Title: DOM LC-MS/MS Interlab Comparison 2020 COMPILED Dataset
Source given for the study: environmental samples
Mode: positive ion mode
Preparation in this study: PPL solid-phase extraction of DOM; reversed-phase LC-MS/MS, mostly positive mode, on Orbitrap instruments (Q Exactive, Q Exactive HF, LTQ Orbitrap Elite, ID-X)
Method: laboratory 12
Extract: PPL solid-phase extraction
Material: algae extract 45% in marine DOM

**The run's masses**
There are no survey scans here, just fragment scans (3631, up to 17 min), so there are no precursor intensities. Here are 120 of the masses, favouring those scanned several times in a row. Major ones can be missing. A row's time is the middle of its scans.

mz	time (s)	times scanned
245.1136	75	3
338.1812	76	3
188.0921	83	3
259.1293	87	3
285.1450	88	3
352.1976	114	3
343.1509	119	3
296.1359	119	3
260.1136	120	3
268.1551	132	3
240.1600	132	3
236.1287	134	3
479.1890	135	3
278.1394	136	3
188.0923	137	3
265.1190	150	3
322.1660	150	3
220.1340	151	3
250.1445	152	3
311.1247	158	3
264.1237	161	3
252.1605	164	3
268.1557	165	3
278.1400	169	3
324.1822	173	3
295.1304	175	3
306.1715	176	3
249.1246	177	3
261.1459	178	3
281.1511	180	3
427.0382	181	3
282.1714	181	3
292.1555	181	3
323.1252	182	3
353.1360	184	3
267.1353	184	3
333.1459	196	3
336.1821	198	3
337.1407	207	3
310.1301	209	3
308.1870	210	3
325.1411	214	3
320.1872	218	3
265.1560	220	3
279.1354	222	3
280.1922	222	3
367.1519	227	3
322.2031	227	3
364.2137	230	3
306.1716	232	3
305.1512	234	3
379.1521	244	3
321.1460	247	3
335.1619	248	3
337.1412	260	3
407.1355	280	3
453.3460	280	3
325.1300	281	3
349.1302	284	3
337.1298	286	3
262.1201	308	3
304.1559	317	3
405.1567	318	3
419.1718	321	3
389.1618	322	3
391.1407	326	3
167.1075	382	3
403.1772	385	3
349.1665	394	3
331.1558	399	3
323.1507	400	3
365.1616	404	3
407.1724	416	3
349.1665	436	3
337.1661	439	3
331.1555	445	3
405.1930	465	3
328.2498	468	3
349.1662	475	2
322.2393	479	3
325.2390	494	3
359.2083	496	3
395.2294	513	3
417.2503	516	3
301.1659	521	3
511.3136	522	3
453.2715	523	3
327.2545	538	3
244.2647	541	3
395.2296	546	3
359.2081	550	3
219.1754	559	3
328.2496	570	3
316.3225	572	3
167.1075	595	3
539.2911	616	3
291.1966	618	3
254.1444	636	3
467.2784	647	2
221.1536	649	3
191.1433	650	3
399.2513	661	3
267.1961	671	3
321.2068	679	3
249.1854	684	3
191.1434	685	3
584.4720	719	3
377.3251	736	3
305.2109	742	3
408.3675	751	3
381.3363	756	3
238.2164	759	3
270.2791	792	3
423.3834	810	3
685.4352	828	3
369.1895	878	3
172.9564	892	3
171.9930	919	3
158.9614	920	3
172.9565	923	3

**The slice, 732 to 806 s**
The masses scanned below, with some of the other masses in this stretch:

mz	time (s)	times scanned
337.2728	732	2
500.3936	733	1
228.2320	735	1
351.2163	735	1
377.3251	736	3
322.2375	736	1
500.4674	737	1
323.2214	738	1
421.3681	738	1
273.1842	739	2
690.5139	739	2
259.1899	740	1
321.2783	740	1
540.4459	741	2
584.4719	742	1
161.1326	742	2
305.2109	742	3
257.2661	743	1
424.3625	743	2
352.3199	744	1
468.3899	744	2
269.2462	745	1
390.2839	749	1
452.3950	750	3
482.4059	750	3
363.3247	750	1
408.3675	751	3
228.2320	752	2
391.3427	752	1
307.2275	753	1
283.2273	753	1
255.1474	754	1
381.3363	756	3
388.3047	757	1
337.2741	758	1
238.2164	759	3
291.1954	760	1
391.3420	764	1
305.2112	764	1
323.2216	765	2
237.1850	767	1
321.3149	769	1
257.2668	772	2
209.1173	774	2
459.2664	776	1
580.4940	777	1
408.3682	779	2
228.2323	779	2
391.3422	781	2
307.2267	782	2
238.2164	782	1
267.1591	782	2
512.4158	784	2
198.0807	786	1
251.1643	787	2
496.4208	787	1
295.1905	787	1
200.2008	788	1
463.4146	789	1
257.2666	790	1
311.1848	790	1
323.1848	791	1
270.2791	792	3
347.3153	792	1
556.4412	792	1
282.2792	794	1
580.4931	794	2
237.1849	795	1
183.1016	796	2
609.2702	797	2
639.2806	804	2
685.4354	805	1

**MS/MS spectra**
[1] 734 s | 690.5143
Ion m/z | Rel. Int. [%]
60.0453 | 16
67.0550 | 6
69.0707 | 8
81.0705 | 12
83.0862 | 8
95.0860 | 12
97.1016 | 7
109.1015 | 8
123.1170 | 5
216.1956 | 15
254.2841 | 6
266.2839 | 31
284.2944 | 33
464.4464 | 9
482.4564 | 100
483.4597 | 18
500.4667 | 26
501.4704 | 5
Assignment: Ion formula C37H72NO10+; adduct and structure open.

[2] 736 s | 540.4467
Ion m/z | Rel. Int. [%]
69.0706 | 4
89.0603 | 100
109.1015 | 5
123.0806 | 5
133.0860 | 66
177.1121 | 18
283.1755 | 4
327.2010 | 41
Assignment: Tentatively CCCCCCCCCCCCCCOCCOCCOCCOCCOCCOCCOCCO or a related isomer (C28H58O8, [M+NH4]+). Class: Organooxygen compounds.
Peak formulas, by exact mass: 283.1755: C12H27O7+ | 109.1015: C8H13+ | 69.0706: C5H9+

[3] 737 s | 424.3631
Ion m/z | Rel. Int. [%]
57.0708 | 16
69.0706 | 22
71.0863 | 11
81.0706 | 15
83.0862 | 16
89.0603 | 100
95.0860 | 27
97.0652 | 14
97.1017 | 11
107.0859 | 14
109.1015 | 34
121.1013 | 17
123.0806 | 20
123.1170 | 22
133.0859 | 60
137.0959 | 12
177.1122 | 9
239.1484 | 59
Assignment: [M+NH4]+ of C22H46O6; probably Laureth-5, CCCCCCCCCCCCOCCOCCOCCOCCOCCO or a near isomer. Class: Organooxygen compounds.
Ranked candidates for C22H46O6 [M+NH4]+: Laureth-5, CCCCCCCCCCCCOCCOCCOCCOCCOCCO (0.18) | CCCCCCCCCCC(C)OCCOCCOCCOCCOCCO (0.08) | CCCCCCCCCC(CC)OCCOCCOCCOCCOCCO (0.05) | something else (0.69)
Peak formulas, by exact mass: 123.1170: C9H15+ | 109.1015: C8H13+ | 107.0859: C8H11+ | 97.1017: C7H13+ | 97.0652: C6H9O+ | 95.0860: C7H11+ | 83.0862: C6H11+ | 81.0706: C6H9+ | 71.0863: C5H11+ | 69.0706: C5H9+ | 57.0708: C4H9+

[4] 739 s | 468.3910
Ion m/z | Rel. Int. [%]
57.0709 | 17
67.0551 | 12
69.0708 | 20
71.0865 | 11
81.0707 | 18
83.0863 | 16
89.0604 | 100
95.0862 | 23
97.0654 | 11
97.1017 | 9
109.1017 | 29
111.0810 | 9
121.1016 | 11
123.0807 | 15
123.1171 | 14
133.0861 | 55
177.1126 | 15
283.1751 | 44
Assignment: Ion formula probably C24H54NO7+. This scan alone may not settle the call.
Ranked candidates for C24H50O7 [M+NH4]+: Hexaethylene glycol monododecyl ether, CCCCCCCCCCCCOCCOCCOCCOCCOCCOCCO (0.27) | CCCCCCCCCCC(C)OCCOCCOCCOCCOCCOCCO (in silico) (0.03) | something else (0.70)
Peak formulas, by exact mass: 283.1751: C12H27O7+ (C12H27N lost) | 123.1171: C9H15+ | 111.0810: C7H11O+ | 109.1017: C8H13+ | 97.1017: C7H13+ | 97.0654: C6H9O+ | 95.0862: C7H11+ | 83.0863: C6H11+ | 81.0707: C6H9+ | 71.0865: C5H11+ | 69.0708: C5H9+ | 67.0551: C5H7+ | 57.0709: C4H9+

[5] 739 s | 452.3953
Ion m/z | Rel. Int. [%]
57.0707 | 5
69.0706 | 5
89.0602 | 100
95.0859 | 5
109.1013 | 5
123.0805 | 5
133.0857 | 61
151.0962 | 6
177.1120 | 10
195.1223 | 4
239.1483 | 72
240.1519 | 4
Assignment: [M+NH4]+ of C24H50O6; probably CCCCCCCCCCCCCCOCCOCCOCCOCCOCCO or a near isomer.
Peak formulas, by exact mass: 109.1013: C8H13+ | 95.0859: C7H11+ | 69.0706: C5H9+ | 57.0707: C4H9+

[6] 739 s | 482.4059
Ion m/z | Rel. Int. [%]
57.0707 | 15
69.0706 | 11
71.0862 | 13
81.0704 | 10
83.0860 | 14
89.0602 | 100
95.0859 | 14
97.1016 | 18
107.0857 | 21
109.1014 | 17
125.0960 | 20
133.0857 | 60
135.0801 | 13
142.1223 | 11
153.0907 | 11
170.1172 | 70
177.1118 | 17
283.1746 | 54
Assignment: Likely formula C25H52O7 ([M+NH4]+, ion C25H56NO7+). Class: Organooxygen compounds. This scan alone may not settle the call.
Ranked candidates for C25H52O7 [M+NH4]+: CCCCCCCCCCCCCOCCOCCOCCOCCOCCOCCO (0.22) | CCCCCCCCCCCC(C)OCCOCCOCCOCCOCCOCCO (in silico) (0.06) | something else (0.72)
Peak formulas, by exact mass: 125.0960: C8H13O+ | 109.1014: C8H13+ | 107.0857: C8H11+ | 97.1016: C7H13+ | 95.0859: C7H11+ | 83.0860: C6H11+ | 81.0704: C6H9+ | 71.0862: C5H11+ | 69.0706: C5H9+ | 57.0707: C4H9+

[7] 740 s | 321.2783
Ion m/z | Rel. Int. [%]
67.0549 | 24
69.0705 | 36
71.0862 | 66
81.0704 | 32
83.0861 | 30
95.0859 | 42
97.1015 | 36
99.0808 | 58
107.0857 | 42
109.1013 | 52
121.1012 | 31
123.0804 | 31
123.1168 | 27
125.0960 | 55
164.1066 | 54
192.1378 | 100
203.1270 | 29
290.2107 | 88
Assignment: Ion formula probably C21H37O2+. This scan alone may not settle the call.
Peak formulas, by exact mass: 125.0960: C8H13O+ (C13H24O lost) | 123.1168: C9H15+ (C12H22O2 lost) | 109.1013: C8H13+ | 107.0857: C8H11+ | 99.0808: C6H11O+ | 97.1015: C7H13+ | 95.0859: C7H11+ | 83.0861: C6H11+ | 81.0704: C6H9+ | 71.0862: C5H11+ | 69.0705: C5H9+ | 67.0549: C5H7+

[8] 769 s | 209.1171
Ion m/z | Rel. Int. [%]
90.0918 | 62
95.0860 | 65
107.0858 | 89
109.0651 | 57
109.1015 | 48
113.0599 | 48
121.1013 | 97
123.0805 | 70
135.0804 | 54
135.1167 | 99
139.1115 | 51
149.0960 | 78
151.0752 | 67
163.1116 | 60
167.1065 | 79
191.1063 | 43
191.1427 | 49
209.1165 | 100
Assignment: Losses from the precursor: C2H2O to 167.1065, CH2O2 to 163.1116, C2H4O2 to 149.0960, C2H2O3 to 135.1167. Low-mass fragments fit 135.1167 C10H15+, 109.1015 C8H13+, 107.0858 C8H11+, 95.0860 C7H11+, 90.0918 C4H12NO+. No confident formula. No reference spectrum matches.

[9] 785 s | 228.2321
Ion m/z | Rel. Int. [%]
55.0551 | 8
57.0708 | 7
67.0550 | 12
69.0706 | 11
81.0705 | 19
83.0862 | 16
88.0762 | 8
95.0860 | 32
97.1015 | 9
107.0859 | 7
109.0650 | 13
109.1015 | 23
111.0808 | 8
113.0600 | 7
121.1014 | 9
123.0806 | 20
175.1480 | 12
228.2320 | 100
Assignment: Ion formula probably C14H30NO+. This scan alone may not settle the call.
Peak formulas, by exact mass: 228.2320: precursor | 111.0808: C7H11O+ | 109.1015: C8H13+ | 107.0859: C8H11+ | 97.1015: C7H13+ (C7H17NO lost) | 95.0860: C7H11+ | 88.0762: C4H10NO+ (C10H20 lost) | 83.0862: C6H11+ (C8H19NO lost) | 81.0705: C6H9+ | 69.0706: C5H9+ (C9H21NO lost) | 67.0550: C5H7+ | 57.0708: C4H9+ (C10H21NO lost) | 55.0551: C4H7+ (C10H23NO lost)

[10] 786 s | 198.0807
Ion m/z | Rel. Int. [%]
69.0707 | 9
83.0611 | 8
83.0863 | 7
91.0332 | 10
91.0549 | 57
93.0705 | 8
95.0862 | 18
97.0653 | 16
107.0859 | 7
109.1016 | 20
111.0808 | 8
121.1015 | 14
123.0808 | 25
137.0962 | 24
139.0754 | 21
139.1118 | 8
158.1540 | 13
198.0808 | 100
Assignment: Ion formula probably C7H12N5S+. The call may need more than this one scan.
Ranked candidates for C7H11N5S [M+H]+: 2-N-cyclopropyl-6-methylsulfanyl-1,3,5-triazine-2,4-diamine, CSc1nc(N)nc(NC2CC2)n1 (0.29) | 6-methylsulfanyl-2-N-prop-2-enyl-1,3,5-triazine-2,4-diamine, C=CCNc1nc(N)nc(SC)n1 (0.04) | something else (0.67)
Peak formulas, by exact mass: 198.0808: precursor | 137.0962: C7H11N3+• | 91.0332: C2H7N2S+ (C5H5N3 lost) | 83.0611: C4H7N2+ (C3H5N3S lost)

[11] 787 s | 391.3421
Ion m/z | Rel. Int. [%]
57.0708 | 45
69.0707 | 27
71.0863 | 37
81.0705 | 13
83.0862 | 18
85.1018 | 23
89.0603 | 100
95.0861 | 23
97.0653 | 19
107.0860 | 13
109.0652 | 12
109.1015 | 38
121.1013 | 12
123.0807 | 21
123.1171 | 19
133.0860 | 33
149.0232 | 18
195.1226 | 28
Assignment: Likely formula C22H46O5 ([M+H]+, ion C22H47O5+).
Ranked candidates for C22H46O5 [M+H]+: 2-[2-[2-(2-tetradecoxyethoxy)ethoxy]ethoxy]ethanol, CCCCCCCCCCCCCCOCCOCCOCCOCCO (0.21) | something else (0.79)
Peak formulas, by exact mass: 123.1171: C9H15+ | 109.1015: C8H13+ | 109.0652: C7H9O+ | 107.0860: C8H11+ | 97.0653: C6H9O+ | 95.0861: C7H11+ | 85.1018: C6H13+ | 83.0862: C6H11+ | 81.0705: C6H9+ | 71.0863: C5H11+ | 69.0707: C5H9+ | 57.0708: C4H9+

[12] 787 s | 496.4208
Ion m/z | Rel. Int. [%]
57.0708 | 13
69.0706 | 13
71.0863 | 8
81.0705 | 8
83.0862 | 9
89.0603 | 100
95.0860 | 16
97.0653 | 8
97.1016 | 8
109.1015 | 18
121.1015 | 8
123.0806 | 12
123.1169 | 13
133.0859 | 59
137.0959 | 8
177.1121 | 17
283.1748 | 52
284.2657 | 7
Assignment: Ion formula probably C26H58NO7+.
Ranked candidates for C26H54O7 [M+NH4]+: 3,6,9,12,15,18-Hexaoxadotriacontan-1-ol, CCCCCCCCCCCCCCOCCOCCOCCOCCOCCOCCO (0.41) | something else (0.59)
Peak formulas, by exact mass: 137.0959: C9H13O+ | 123.1169: C9H15+ | 109.1015: C8H13+ | 97.1016: C7H13+ | 97.0653: C6H9O+ | 95.0860: C7H11+ | 83.0862: C6H11+ | 81.0705: C6H9+ | 71.0863: C5H11+ | 69.0706: C5H9+ | 57.0708: C4H9+

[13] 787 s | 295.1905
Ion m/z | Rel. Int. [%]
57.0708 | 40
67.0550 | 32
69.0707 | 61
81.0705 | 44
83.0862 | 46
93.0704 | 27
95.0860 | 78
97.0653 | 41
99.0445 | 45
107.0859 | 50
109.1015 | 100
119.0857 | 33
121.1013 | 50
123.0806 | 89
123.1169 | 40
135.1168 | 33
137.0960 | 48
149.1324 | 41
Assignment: Likely formula C17H26O4 ([M+H]+, ion C17H27O4+).
Peak formulas, by exact mass: 149.1324: C11H17+ (C6H10O4 lost) | 137.0960: C9H13O+ (C8H14O3 lost) | 135.1168: C10H15+ (C7H12O4 lost) | 123.1169: C9H15+ (C8H12O4 lost) | 119.0857: C9H11+ (C8H16O4 lost) | 109.1015: C8H13+ (C9H14O4 lost) | 107.0859: C8H11+ (C9H16O4 lost) | 99.0445: C5H7O2+ (C12H20O2 lost) | 97.0653: C6H9O+ (C11H18O3 lost) | 95.0860: C7H11+ | 93.0704: C7H9+ | 83.0862: C6H11+ | 81.0705: C6H9+ | 69.0707: C5H9+ | 67.0550: C5H7+ | 57.0708: C4H9+

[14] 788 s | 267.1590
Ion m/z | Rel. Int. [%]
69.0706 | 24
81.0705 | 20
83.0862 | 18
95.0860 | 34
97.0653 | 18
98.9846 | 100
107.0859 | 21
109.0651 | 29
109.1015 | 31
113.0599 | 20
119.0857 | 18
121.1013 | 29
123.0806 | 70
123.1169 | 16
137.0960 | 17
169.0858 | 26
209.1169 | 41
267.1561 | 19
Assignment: Ion formula C15H23O4+; adduct and structure open.
Peak formulas, by exact mass: 137.0960: C9H13O+ (C6H10O3 lost) | 123.1169: C9H15+ (C6H8O4 lost) | 119.0857: C9H11+ (C6H12O4 lost) | 113.0599: C6H9O2+ (C9H14O2 lost) | 109.1015: C8H13+ (C7H10O4 lost) | 109.0651: C7H9O+ (C8H14O3 lost) | 107.0859: C8H11+ (C7H12O4 lost) | 97.0653: C6H9O+ (C9H14O3 lost) | 95.0860: C7H11+ (C8H12O4 lost) | 83.0862: C6H11+ (C9H12O4 lost) | 81.0705: C6H9+ (C9H14O4 lost) | 69.0706: C5H9+ (C10H14O4 lost)

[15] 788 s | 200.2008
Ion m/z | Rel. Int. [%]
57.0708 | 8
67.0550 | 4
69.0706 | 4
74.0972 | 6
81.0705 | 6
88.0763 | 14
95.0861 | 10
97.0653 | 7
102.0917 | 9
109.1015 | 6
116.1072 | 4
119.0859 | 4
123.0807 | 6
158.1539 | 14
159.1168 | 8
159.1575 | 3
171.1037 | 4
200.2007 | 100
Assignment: Likely formula C12H25NO ([M+H]+, ion C12H26NO+).
Peak formulas, by exact mass: 200.2007: precursor | 116.1072: C6H14NO+ (C6H12 lost) | 109.1015: C8H13+ | 102.0917: C5H12NO+ (C7H14 lost) | 97.0653: C6H9O+ | 95.0861: C7H11+ | 88.0763: C4H10NO+ (C8H16 lost) | 81.0705: C6H9+ | 74.0972: C4H12N+ (C8H14O lost) | 69.0706: C5H9+ (C7H17NO lost) | 67.0550: C5H7+ | 57.0708: C4H9+ (C8H17NO lost)

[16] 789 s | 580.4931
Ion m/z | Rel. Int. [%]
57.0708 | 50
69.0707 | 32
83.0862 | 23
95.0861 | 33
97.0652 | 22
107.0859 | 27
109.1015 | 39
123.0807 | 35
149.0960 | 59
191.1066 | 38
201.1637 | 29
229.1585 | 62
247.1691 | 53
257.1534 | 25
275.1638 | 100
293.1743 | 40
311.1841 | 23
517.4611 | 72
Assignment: Likely formula C35H62O5 ([M+NH4]+, ion C35H66NO5+).
Peak formulas, by exact mass: 149.0960: C10H13O+ | 109.1015: C8H13+ | 107.0859: C8H11+ | 97.0652: C6H9O+ | 95.0861: C7H11+ | 83.0862: C6H11+ | 69.0707: C5H9+ | 57.0708: C4H9+

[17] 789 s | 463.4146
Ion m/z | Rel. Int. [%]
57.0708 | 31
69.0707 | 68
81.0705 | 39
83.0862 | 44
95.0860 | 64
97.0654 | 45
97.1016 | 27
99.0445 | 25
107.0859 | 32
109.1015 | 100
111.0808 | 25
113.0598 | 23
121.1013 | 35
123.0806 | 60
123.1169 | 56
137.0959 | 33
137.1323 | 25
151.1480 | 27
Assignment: Ion formula probably C30H55O3+.
Peak formulas, by exact mass: 151.1480: C11H19+ | 137.1323: C10H17+ | 123.1169: C9H15+ | 113.0598: C6H9O2+ | 111.0808: C7H11O+ | 109.1015: C8H13+ | 107.0859: C8H11+ | 99.0445: C5H7O2+ | 97.1016: C7H13+ | 97.0654: C6H9O+ | 95.0860: C7H11+ | 83.0862: C6H11+ | 81.0705: C6H9+ | 69.0707: C5H9+ | 57.0708: C4H9+

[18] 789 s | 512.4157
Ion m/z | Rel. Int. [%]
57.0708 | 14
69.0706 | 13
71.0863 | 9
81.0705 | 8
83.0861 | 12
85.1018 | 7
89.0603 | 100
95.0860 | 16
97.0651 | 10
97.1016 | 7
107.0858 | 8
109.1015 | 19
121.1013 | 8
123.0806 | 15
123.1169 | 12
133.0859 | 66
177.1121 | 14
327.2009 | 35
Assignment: Likely formula C26H54O8 ([M+NH4]+, ion C26H58NO8+). Class: Organooxygen compounds. This scan alone may not settle the call.
Ranked candidates for C26H54O8 [M+NH4]+: Dodecylheptaglycol, CCCCCCCCCCCCOCCOCCOCCOCCOCCOCCOCCO (0.38) | CCCCCCCC(CCCC)OCCOCCOCCOCCOCCOCCOCCO (0.04) | CCCCCCCCCCCCC(O)COCCOCCOCCOCCOCCOCCO (0.03) | something else (0.55)
Peak formulas, by exact mass: 177.1121: C8H17O4+ | 123.1169: C9H15+ | 109.1015: C8H13+ | 107.0858: C8H11+ | 97.1016: C7H13+ | 97.0651: C6H9O+ | 95.0860: C7H11+ | 89.0603: C4H9O2+ | 85.1018: C6H13+ | 83.0861: C6H11+ | 81.0705: C6H9+ | 71.0863: C5H11+ | 69.0706: C5H9+ | 57.0708: C4H9+

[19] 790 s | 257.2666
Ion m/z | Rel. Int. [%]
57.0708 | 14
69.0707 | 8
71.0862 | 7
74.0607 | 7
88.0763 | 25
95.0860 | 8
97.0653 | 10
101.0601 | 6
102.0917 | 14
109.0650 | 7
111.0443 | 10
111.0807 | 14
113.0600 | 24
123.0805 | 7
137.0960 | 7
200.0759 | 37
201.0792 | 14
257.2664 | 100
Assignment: Low-mass fragments fit 57.0708 C4H9+. No confident formula. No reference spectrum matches.

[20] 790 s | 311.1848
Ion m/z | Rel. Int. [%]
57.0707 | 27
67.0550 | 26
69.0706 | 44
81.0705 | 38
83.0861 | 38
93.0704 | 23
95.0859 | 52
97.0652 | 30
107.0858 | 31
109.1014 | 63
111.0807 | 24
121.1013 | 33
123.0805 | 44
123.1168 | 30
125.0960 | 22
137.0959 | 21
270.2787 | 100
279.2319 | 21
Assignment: Low-mass fragments fit 123.1168 C9H15+, 109.1014 C8H13+, 107.0858 C8H11+, 95.0859 C7H11+, 93.0704 C7H9+, 83.0861 C6H11+, 81.0705 C6H9+, 69.0706 C5H9+, 67.0550 C5H7+, 57.0707 C4H9+. No confident formula. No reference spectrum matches.

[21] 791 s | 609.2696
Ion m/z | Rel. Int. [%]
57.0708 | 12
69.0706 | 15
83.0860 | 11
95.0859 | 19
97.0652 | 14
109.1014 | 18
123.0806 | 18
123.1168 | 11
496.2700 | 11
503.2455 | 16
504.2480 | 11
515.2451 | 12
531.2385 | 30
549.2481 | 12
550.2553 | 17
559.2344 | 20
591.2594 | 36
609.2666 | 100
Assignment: Losses from the precursor: H2O to 591.2594, C2H4O2 to 549.2481. Low-mass fragments fit 123.1168 C9H15+, 109.1014 C8H13+, 95.0859 C7H11+, 83.0860 C6H11+, 69.0706 C5H9+, 57.0708 C4H9+. No confident formula. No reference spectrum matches.

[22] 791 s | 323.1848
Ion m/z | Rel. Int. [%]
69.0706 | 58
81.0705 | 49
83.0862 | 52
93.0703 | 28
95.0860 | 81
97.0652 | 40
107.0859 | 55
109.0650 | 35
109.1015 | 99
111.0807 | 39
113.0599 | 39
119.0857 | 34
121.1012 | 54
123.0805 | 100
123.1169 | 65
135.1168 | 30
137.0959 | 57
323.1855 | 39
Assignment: Low-mass fragments fit 135.1168 C10H15+, 123.1169 C9H15+, 119.0857 C9H11+, 109.1015 C8H13+, 107.0859 C8H11+, 95.0860 C7H11+, 93.0703 C7H9+, 83.0862 C6H11+, 81.0705 C6H9+, 69.0706 C5H9+. Candidate ion formulas, none certain: C18H27O5+, score 0.18; C16H28NaO5+, score 0.11. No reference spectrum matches.

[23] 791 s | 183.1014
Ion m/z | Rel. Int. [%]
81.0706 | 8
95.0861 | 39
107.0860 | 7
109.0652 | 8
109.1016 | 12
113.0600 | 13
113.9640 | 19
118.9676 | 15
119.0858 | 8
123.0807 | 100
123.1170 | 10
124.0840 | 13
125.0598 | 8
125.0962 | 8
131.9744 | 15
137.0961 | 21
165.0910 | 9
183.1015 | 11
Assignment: Likely formula C10H14O3 ([M+H]+, ion C10H15O3+).
Peak formulas, by exact mass: 183.1015: precursor | 165.0910: C10H13O2+ (H2O lost) | 137.0961: C9H13O+ (CH2O2 lost) | 125.0962: C8H13O+ (C2H2O2 lost) | 125.0598: C7H9O2+ (C3H6O lost) | 119.0858: C9H11+ (CH2O2 + H2O lost) | 113.0600: C6H9O2+ (C4H6O lost) | 109.1016: C8H13+ (C2H2O3 lost) | 109.0652: C7H9O+ (C3H6O2 lost) | 107.0860: C8H11+ (C2H4O3 lost) | 95.0861: C7H11+ (C3H4O3 lost) | 81.0706: C6H9+ (C4H6O3 lost)

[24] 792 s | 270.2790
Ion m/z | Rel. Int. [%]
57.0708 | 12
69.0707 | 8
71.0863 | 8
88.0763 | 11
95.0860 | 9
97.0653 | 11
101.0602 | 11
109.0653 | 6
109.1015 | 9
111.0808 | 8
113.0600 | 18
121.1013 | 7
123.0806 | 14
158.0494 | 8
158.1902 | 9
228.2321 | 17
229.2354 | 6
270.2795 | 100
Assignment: Likely formula C17H35NO ([M+H]+, ion C17H36NO+).

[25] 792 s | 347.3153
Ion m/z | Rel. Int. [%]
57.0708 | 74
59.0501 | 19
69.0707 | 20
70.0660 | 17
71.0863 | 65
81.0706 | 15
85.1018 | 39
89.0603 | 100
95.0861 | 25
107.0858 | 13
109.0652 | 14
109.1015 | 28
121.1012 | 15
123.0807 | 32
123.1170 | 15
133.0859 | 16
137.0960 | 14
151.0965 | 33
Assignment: Low-mass fragments fit 123.1170 C9H15+, 109.1015 C8H13+, 107.0858 C8H11+, 95.0861 C7H11+, 89.0603 C4H9O2+, 85.1018 C6H13+, 81.0706 C6H9+, 71.0863 C5H11+, 70.0660 C4H8N+, 69.0707 C5H9+, 59.0501 C3H7O+, 57.0708 C4H9+. No confident formula. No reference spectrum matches.

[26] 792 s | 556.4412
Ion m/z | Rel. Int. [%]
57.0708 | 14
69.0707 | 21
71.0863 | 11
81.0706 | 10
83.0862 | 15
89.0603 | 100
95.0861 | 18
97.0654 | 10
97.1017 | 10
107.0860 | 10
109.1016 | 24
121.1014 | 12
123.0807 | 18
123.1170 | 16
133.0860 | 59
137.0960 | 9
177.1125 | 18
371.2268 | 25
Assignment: Ion formula probably C28H62NO9+. This scan alone may not settle the call.
Ranked candidates for C28H58O9 [M+NH4]+: Octaethylene glycol monododecyl ether, CCCCCCCCCCCCOCCOCCOCCOCCOCCOCCOCCOCCO (0.27) | something else (0.73)
Peak formulas, by exact mass: 177.1125: C8H17O4+ | 137.0960: C9H13O+ | 123.1170: C9H15+ | 109.1016: C8H13+ | 107.0860: C8H11+ | 97.1017: C7H13+ | 97.0654: C6H9O+ | 95.0861: C7H11+ | 89.0603: C4H9O2+ | 83.0862: C6H11+ | 81.0706: C6H9+ | 71.0863: C5H11+ | 69.0707: C5H9+ | 57.0708: C4H9+

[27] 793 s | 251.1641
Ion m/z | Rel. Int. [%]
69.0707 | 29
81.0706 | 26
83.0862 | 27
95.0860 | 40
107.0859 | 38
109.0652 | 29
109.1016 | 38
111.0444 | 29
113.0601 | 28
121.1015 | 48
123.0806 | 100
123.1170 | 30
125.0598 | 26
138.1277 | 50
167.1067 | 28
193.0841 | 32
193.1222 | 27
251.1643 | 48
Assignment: Likely formula C15H22O3 ([M+H]+, ion C15H23O3+).
Peak formulas, by exact mass: 251.1643: precursor | 167.1067: C10H15O2+ (C5H8O lost) | 125.0598: C7H9O2+ (C8H14O lost) | 123.1170: C9H15+ (C6H8O3 lost) | 113.0601: C6H9O2+ (C9H14O lost) | 111.0444: C6H7O2+ (C9H16O lost) | 109.1016: C8H13+ (C7H10O3 lost) | 109.0652: C7H9O+ (C8H14O2 lost) | 107.0859: C8H11+ (C7H12O3 lost) | 95.0860: C7H11+ (C8H12O3 lost) | 83.0862: C6H11+ (C9H12O3 lost) | 81.0706: C6H9+ (C9H14O3 lost) | 69.0707: C5H9+ (C10H14O3 lost)

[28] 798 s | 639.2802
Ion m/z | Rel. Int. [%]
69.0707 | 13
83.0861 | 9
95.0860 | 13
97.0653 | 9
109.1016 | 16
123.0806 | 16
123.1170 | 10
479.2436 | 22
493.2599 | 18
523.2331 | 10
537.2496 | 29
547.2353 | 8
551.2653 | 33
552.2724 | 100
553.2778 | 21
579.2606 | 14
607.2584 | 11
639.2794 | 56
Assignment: Losses from the precursor: C2H4O2 to 579.2606. Candidate ion formulas, none certain: C28H48O14P+, score 0.66; C33H44NaO11+, score 0.27. If right, neutral C28H47O14P, [M+H]+. Under C28H48O14P+: fragments: 607.2584 C27H44O13P+, 579.2606 C26H44O12P+, 551.2653 C25H44O11P+, 547.2353 C25H40O11P+, 537.2496 C24H42O11P+, 523.2331 C23H40O11P+, 493.2599 C23H42O9P+, 479.2436 C22H40O9P+, 123.1170 C9H15+, 109.1016 C8H13+, 97.0653 C6H9O+, 95.0860 C7H11+, 83.0861 C6H11+, 69.0707 C5H9+. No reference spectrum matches.

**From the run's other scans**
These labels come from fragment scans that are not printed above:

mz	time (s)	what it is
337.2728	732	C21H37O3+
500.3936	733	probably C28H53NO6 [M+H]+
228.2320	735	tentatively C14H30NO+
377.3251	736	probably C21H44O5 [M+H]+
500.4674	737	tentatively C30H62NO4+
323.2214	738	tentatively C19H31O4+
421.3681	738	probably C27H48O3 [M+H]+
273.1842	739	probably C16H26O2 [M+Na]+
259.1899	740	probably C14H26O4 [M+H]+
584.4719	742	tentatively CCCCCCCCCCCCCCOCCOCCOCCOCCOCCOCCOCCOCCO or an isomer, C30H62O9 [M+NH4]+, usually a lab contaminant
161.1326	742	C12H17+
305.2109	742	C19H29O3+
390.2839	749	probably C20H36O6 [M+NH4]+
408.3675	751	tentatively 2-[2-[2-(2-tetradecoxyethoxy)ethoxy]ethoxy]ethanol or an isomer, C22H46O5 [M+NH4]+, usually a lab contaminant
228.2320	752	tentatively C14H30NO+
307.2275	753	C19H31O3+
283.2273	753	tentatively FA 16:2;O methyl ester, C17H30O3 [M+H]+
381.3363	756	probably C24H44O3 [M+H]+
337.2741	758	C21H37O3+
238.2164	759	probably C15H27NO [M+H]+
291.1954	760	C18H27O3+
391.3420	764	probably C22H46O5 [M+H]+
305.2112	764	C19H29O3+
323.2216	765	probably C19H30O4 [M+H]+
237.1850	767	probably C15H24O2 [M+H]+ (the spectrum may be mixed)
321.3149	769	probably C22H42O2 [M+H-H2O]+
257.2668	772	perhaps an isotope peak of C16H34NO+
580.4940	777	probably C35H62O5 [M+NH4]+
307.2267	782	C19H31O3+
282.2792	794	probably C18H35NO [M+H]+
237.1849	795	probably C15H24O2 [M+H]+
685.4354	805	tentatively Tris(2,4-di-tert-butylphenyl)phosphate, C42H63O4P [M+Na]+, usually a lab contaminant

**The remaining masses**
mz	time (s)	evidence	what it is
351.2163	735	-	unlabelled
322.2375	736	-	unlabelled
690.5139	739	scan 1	probably C37H72NO10+
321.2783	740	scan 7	tentatively C21H37O2+
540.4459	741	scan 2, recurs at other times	tentatively CCCCCCCCCCCCCCOCCOCCOCCOCCOCCOCCOCCO or an isomer, C28H58O8 [M+NH4]+, usually a lab contaminant (perhaps background, or a peak's tail)
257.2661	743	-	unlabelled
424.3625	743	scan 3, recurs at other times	likely Laureth-5 or an isomer, C22H46O6 [M+NH4]+, usually a lab contaminant (perhaps background, or a peak's tail)
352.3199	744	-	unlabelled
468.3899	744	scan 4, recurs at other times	tentatively C24H54NO7+ (perhaps background, or a peak's tail)
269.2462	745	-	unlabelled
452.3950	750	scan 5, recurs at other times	likely CCCCCCCCCCCCCCOCCOCCOCCOCCOCCO or an isomer, C24H50O6 [M+NH4]+, usually a lab contaminant (perhaps background, or a peak's tail)
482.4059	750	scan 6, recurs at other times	probably C25H52O7 [M+NH4]+ (perhaps background, or a peak's tail)
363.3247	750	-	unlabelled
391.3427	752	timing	probably [M+H]+ of the molecule that gives 408.3675 (C22H46O5), usually a lab contaminant
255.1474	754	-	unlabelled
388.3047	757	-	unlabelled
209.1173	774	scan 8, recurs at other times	unlabelled (perhaps background, or a peak's tail)
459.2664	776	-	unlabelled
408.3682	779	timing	probably [M+NH4]+ of the molecule that gives 391.3422 (C22H46O5)
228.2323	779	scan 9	tentatively C14H30NO+
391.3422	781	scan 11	probably C22H46O5 [M+H]+
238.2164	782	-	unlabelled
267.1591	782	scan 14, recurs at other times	C15H23O4+ (perhaps background, or a peak's tail)
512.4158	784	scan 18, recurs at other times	probably C26H54O8 [M+NH4]+ (perhaps background, or a peak's tail)
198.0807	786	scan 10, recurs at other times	tentatively C7H12N5S+ (perhaps background, or a peak's tail)
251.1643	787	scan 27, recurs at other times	probably C15H22O3 [M+H]+ (perhaps background, or a peak's tail)
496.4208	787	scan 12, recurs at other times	tentatively C26H58NO7+ (perhaps background, or a peak's tail)
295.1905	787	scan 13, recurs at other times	probably C17H26O4 [M+H]+ (perhaps background, or a peak's tail)
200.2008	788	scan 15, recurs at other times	probably C12H25NO [M+H]+ (perhaps background, or a peak's tail)
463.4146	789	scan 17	tentatively C30H55O3+
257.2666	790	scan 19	unlabelled
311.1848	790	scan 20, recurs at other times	unlabelled (perhaps background, or a peak's tail)
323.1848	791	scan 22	unlabelled
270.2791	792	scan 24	probably C17H35NO [M+H]+
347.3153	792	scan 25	unlabelled
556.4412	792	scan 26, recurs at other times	tentatively C28H62NO9+ (perhaps background, or a peak's tail)
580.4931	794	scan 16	probably C35H62O5 [M+NH4]+
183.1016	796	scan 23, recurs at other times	probably C10H14O3 [M+H]+ (perhaps background, or a peak's tail)
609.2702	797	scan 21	unlabelled
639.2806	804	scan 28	unlabelled

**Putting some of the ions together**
- At 751 s, 2 masses probably come from one molecule, tentatively 2-[2-[2-(2-tetradecoxyethoxy)ethoxy]ethoxy]ethanol or an isomer (C22H46O5), usually a lab contaminant: 408.3675 [M+NH4]+ and 391.3427 [M+H]+.
- At 781 s, 2 masses probably come from one molecule, C22H46O5: 391.3422 [M+H]+ and 408.3682 [M+NH4]+.